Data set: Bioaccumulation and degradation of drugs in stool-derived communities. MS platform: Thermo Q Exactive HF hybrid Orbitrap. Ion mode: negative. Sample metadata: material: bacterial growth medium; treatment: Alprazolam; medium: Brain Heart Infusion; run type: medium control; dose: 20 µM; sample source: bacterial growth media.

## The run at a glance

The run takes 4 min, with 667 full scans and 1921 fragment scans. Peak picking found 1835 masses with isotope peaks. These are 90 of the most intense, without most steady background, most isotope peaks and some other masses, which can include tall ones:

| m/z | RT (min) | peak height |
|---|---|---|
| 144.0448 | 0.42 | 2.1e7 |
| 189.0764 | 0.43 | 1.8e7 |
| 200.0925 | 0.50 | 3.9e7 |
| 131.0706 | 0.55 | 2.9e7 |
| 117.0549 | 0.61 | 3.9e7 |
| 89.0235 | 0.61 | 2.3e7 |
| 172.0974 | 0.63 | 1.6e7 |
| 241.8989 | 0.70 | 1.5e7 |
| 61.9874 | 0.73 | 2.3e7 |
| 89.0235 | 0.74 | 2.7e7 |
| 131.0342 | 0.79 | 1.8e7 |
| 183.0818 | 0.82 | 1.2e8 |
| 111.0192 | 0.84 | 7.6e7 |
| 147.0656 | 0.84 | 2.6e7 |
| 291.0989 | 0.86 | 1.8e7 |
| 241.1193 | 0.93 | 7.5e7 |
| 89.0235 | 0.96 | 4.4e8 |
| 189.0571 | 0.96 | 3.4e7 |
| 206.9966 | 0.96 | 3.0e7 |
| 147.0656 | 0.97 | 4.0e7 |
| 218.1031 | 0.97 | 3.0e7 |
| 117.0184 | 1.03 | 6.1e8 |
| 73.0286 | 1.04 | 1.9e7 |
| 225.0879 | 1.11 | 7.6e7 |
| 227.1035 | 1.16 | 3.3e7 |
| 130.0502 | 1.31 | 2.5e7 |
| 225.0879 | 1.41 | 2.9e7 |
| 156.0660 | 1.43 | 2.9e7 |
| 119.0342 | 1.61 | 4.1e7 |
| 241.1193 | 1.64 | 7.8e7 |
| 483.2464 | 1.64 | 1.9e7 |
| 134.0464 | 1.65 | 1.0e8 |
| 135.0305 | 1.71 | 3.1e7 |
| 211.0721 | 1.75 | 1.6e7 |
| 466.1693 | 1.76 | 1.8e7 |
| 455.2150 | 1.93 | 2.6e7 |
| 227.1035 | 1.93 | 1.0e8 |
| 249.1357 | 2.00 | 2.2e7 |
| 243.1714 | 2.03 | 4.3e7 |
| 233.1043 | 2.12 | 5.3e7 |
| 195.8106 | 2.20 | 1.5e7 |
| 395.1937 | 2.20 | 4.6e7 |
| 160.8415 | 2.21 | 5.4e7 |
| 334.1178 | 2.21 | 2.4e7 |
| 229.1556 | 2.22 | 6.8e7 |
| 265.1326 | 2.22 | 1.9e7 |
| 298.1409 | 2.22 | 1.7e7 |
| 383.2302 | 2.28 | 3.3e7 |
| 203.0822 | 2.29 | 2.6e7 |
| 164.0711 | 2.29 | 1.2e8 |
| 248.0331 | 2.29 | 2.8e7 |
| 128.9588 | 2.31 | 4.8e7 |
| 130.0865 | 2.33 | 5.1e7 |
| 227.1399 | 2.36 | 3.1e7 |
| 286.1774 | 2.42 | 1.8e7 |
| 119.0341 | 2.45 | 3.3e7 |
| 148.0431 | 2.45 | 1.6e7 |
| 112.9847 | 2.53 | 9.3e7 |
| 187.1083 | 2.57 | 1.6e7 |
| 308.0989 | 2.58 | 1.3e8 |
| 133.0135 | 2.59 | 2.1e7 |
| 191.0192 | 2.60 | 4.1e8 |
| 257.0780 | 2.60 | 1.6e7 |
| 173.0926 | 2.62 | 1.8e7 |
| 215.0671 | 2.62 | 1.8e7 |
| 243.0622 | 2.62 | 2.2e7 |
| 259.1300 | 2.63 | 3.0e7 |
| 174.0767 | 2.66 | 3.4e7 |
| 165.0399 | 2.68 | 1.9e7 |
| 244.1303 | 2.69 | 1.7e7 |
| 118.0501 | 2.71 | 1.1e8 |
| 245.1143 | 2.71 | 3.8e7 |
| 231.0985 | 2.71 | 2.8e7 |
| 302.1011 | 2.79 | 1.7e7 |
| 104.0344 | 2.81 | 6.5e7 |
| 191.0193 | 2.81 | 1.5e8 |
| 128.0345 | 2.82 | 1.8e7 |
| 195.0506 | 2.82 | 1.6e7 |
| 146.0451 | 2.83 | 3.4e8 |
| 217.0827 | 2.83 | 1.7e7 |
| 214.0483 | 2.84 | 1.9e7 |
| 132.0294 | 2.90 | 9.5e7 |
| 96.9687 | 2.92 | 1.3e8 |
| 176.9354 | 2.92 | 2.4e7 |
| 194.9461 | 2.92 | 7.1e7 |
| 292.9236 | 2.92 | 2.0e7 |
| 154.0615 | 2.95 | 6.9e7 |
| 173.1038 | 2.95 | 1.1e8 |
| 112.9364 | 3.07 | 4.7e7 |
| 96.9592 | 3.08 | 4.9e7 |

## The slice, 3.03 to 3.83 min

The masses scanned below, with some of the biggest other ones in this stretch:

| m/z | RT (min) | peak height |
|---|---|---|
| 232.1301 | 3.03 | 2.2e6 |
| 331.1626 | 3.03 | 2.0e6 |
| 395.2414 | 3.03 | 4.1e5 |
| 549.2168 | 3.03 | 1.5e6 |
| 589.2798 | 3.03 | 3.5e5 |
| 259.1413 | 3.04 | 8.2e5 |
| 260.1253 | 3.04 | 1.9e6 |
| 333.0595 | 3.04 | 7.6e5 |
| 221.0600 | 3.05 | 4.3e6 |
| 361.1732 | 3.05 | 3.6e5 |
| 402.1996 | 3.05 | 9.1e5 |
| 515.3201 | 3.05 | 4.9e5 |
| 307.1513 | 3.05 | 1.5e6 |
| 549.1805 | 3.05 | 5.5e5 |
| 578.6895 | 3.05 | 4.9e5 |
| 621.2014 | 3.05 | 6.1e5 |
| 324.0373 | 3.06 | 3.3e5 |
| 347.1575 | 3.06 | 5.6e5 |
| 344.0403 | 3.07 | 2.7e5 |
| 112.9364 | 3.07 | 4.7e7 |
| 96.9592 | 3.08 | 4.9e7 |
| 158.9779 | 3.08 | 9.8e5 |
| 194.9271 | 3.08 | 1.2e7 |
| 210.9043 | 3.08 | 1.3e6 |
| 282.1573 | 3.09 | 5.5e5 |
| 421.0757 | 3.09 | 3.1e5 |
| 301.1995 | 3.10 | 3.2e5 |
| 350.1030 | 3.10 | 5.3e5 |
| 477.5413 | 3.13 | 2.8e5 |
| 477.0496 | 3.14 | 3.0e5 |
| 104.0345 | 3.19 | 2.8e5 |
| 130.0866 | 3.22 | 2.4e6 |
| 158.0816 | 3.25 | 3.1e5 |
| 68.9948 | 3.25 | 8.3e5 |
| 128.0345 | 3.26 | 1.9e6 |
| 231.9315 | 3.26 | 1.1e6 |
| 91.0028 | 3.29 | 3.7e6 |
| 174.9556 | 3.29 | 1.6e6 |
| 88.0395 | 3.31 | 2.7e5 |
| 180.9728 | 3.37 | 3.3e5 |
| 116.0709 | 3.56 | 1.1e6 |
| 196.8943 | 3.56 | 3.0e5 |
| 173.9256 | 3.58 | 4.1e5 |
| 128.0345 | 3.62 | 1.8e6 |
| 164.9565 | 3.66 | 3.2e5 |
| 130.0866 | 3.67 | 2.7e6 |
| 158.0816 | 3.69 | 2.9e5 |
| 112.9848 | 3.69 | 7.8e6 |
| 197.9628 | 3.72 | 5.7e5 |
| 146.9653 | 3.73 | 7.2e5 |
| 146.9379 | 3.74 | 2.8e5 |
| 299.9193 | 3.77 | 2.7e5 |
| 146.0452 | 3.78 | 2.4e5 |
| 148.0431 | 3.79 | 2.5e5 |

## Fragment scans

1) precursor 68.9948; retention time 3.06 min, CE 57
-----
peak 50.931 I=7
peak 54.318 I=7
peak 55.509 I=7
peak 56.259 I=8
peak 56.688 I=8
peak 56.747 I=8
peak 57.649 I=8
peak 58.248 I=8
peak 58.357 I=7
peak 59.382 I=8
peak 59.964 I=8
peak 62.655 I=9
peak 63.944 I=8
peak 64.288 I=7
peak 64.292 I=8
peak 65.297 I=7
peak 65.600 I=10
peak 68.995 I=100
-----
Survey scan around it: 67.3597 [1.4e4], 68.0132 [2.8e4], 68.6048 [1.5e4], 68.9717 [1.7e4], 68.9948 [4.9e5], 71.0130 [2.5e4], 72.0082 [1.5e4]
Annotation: Likely inorganic or metal-containing ion.

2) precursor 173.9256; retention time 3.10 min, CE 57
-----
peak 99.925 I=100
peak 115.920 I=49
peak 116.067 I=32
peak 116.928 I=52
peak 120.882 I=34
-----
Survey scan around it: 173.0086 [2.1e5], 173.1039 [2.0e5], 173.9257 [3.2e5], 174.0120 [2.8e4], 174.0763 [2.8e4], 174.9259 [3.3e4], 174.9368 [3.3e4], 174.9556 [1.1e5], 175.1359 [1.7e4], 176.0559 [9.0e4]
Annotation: Likely inorganic or metal-containing ion.

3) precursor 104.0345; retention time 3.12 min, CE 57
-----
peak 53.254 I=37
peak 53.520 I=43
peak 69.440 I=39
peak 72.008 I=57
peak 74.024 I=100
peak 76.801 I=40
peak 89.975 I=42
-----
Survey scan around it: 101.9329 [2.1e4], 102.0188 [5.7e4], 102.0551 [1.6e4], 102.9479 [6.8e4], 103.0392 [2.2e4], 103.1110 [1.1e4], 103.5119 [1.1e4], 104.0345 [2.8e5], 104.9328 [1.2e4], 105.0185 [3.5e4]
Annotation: C3H6NO3-; most likely C3H7NO3 as [M-H]-. No structure assigned. Much of the strong signal is not assigned to this ion.

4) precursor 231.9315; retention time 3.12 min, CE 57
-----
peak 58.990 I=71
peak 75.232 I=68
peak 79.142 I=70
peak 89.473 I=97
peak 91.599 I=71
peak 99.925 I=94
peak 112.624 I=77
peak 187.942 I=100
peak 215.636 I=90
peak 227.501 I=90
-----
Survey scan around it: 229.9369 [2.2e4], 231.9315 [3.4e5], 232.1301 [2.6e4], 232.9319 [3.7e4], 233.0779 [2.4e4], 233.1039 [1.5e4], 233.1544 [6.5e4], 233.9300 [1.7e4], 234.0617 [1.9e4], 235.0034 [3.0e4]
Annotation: Likely inorganic or metal-containing ion. This scan alone may not settle the call.

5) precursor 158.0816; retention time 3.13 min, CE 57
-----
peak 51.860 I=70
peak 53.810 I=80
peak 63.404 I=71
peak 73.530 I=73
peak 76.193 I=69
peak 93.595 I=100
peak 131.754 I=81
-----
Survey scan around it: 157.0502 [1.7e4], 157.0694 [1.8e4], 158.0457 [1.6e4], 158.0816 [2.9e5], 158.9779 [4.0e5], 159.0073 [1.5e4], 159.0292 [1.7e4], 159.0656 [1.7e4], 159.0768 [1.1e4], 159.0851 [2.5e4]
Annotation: Ion formula probably C7H12NO3-. This scan alone may not settle the call. Much of the strong signal is not assigned to this ion.

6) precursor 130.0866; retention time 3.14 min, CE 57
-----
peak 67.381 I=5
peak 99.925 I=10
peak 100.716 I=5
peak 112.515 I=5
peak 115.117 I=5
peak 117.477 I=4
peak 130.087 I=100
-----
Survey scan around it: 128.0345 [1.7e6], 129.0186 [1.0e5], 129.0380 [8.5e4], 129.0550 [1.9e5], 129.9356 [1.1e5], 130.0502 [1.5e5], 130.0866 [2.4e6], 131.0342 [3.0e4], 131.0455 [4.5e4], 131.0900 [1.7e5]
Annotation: Ion formula probably C6H12NO2-. This scan alone may not settle the call.

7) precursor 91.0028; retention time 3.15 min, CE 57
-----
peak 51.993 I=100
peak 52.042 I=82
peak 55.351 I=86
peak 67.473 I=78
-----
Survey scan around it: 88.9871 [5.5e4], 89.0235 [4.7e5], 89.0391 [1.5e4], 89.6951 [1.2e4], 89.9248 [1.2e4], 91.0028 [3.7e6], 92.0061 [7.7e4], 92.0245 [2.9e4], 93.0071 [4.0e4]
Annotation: Ion formula probably C2H3O4-. May be an in-source fragment. Much of the strong signal is not assigned to this ion.

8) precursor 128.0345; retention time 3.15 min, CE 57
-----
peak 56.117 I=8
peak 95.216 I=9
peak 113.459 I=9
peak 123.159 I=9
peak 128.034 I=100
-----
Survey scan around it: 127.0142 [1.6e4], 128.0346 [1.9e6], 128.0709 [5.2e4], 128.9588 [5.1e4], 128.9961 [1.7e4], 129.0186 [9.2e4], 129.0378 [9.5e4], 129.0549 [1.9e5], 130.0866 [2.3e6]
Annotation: Ion formula probably C5H6NO3-. This scan alone may not settle the call.

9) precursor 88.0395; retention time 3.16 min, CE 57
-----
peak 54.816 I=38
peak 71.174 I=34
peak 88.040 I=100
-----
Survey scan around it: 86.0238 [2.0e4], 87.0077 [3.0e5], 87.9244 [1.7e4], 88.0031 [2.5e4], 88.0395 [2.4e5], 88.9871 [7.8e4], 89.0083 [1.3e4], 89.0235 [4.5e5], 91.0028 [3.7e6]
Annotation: Ion formula probably C3H6NO2-. May be an in-source fragment.

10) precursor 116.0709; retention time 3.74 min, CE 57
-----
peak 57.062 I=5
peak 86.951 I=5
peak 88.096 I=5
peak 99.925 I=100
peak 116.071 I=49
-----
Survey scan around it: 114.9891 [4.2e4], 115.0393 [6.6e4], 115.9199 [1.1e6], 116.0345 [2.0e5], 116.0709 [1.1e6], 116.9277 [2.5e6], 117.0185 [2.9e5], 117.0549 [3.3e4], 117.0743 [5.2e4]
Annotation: The ion is C5H10NO2-. This scan alone may not settle the call. The spectrum may be mixed.

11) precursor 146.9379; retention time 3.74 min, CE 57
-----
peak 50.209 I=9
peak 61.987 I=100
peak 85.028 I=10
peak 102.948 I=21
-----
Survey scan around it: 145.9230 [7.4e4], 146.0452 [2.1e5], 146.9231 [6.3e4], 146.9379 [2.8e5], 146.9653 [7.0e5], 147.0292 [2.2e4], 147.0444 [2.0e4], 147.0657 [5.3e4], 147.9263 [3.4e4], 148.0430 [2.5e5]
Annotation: Likely inorganic or metal-containing ion. The spectrum may be mixed.

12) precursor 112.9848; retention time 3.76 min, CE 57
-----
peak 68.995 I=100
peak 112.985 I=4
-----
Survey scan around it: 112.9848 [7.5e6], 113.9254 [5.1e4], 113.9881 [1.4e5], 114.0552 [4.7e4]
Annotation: [M-H]- of C2HF3O2, probably Trifluoroacetic acid, O=C(O)C(F)(F)F. Class: Carboxylic acids and derivatives. This scan alone may not settle the call.
Assigned peaks:
- 68.995: CF3- loss of CO2
- 112.985: C2F3O2- precursor
Possible structures for C2HF3O2 [M-H]- (probability):
- Trifluoroacetic acid, O=C(O)C(F)(F)F: 77%
- other: 23%

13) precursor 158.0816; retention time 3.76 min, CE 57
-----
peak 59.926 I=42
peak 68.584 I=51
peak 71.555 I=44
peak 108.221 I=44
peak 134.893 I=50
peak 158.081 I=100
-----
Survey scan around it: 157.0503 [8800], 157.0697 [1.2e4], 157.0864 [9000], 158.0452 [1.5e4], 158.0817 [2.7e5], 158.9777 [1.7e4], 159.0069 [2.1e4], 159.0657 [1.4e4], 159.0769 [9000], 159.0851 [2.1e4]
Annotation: Ion formula probably C7H12NO3-. This scan alone may not settle the call. Much of the strong signal is not assigned to this ion.

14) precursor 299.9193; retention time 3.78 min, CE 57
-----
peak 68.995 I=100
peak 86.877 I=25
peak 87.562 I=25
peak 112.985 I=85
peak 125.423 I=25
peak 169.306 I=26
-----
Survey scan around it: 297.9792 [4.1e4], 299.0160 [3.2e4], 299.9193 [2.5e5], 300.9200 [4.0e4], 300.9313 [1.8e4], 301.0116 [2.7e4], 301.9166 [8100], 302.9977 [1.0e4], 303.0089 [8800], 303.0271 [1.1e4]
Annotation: Likely inorganic or metal-containing ion. This scan alone may not settle the call.

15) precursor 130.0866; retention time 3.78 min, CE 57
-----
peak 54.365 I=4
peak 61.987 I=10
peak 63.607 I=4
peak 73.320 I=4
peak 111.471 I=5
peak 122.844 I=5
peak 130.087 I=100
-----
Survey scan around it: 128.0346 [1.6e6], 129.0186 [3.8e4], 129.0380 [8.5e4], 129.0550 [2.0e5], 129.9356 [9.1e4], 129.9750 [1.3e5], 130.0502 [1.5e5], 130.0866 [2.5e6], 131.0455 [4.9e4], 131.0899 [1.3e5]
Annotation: Ion formula probably C6H12NO2-. This scan alone may not settle the call.

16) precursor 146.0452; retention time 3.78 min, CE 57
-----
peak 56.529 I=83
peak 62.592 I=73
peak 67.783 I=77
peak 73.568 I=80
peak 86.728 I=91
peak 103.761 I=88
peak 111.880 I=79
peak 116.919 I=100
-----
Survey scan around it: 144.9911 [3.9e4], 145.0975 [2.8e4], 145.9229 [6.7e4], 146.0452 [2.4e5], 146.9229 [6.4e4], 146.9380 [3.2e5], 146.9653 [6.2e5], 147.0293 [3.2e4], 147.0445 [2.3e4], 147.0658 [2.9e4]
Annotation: The ion is C5H8NO4-. This scan alone may not settle the call. Much of the strong signal is not assigned to this ion.

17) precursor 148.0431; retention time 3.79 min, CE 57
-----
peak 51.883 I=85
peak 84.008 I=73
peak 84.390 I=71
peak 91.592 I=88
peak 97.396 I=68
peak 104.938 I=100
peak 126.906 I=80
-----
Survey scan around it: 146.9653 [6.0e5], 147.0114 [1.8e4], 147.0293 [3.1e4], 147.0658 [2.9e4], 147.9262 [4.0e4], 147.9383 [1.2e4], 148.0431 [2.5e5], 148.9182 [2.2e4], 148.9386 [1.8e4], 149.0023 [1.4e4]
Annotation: Ion formula probably C5H10NO2S-. Much of the strong signal is not assigned to this ion.

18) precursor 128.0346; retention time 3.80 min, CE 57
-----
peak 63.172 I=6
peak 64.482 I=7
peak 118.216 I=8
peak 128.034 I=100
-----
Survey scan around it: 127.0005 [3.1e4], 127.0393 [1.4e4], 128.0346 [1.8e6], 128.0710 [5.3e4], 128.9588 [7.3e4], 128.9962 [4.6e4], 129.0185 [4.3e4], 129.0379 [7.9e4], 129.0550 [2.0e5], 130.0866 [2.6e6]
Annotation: Ion formula probably C5H6NO3-. This scan alone may not settle the call.

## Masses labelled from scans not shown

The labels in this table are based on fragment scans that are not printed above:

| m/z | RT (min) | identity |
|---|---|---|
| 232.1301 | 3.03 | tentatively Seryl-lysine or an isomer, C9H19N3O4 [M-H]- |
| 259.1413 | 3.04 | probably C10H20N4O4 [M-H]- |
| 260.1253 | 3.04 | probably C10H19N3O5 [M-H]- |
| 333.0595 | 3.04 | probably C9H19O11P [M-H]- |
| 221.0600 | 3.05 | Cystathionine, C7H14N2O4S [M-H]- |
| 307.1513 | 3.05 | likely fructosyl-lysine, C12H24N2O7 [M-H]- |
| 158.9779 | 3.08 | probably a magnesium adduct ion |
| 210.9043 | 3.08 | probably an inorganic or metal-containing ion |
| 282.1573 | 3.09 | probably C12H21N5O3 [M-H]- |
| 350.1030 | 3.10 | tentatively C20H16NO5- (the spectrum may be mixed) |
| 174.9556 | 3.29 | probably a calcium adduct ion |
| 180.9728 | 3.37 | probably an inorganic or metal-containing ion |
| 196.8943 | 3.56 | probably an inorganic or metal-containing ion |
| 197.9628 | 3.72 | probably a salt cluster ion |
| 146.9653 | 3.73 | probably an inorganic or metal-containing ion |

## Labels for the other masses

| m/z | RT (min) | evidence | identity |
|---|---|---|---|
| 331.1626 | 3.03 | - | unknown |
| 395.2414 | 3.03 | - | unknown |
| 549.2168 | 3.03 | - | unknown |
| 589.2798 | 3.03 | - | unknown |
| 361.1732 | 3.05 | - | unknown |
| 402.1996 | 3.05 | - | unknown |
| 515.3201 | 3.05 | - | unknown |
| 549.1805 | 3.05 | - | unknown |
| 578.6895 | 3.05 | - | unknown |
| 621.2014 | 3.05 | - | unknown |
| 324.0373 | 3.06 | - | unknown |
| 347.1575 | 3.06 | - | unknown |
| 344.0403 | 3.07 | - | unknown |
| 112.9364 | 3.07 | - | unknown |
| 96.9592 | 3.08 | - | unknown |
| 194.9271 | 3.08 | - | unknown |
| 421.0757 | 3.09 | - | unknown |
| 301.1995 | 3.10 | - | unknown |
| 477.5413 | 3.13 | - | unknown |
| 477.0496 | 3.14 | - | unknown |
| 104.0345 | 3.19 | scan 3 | probably C3H7NO3 [M-H]- (the spectrum may be mixed) |
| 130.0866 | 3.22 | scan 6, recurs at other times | tentatively C6H12NO2- (perhaps background, or a peak's tail) |
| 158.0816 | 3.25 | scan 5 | tentatively C7H12NO3- (the spectrum may be mixed) |
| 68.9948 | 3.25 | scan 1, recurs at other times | probably an inorganic or metal-containing ion (perhaps background, or a peak's tail) |
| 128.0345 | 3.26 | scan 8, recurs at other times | tentatively C5H6NO3- (perhaps background, or a peak's tail) |
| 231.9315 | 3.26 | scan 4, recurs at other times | probably an inorganic or metal-containing ion (perhaps background, or a peak's tail) |
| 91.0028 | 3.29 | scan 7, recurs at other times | tentatively C2H3O4- (the spectrum may be mixed) (perhaps background, or a peak's tail) |
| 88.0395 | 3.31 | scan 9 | tentatively C3H6NO2- |
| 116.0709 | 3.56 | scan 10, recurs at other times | probably C5H10NO2- (the spectrum may be mixed) (perhaps background, or a peak's tail) |
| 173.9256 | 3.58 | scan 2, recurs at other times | probably an inorganic or metal-containing ion (perhaps background, or a peak's tail) |
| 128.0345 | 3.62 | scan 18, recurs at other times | tentatively C5H6NO3- (perhaps background, or a peak's tail) |
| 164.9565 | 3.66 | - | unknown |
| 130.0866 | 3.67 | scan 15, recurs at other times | tentatively C6H12NO2- (perhaps background, or a peak's tail) |
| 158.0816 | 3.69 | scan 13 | tentatively C7H12NO3- (the spectrum may be mixed) |
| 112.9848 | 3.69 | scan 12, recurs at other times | likely Trifluoroacetic acid, C2HF3O2 [M-H]-, usually a lab contaminant (perhaps background, or a peak's tail) |
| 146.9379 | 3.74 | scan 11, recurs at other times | probably an inorganic or metal-containing ion (perhaps background, or a peak's tail) |
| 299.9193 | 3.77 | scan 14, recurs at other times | probably an inorganic or metal-containing ion (perhaps background, or a peak's tail) |
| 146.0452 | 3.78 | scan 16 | probably C5H8NO4- (the spectrum may be mixed) |
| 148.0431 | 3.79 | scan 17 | tentatively C5H10NO2S- (the spectrum may be mixed) |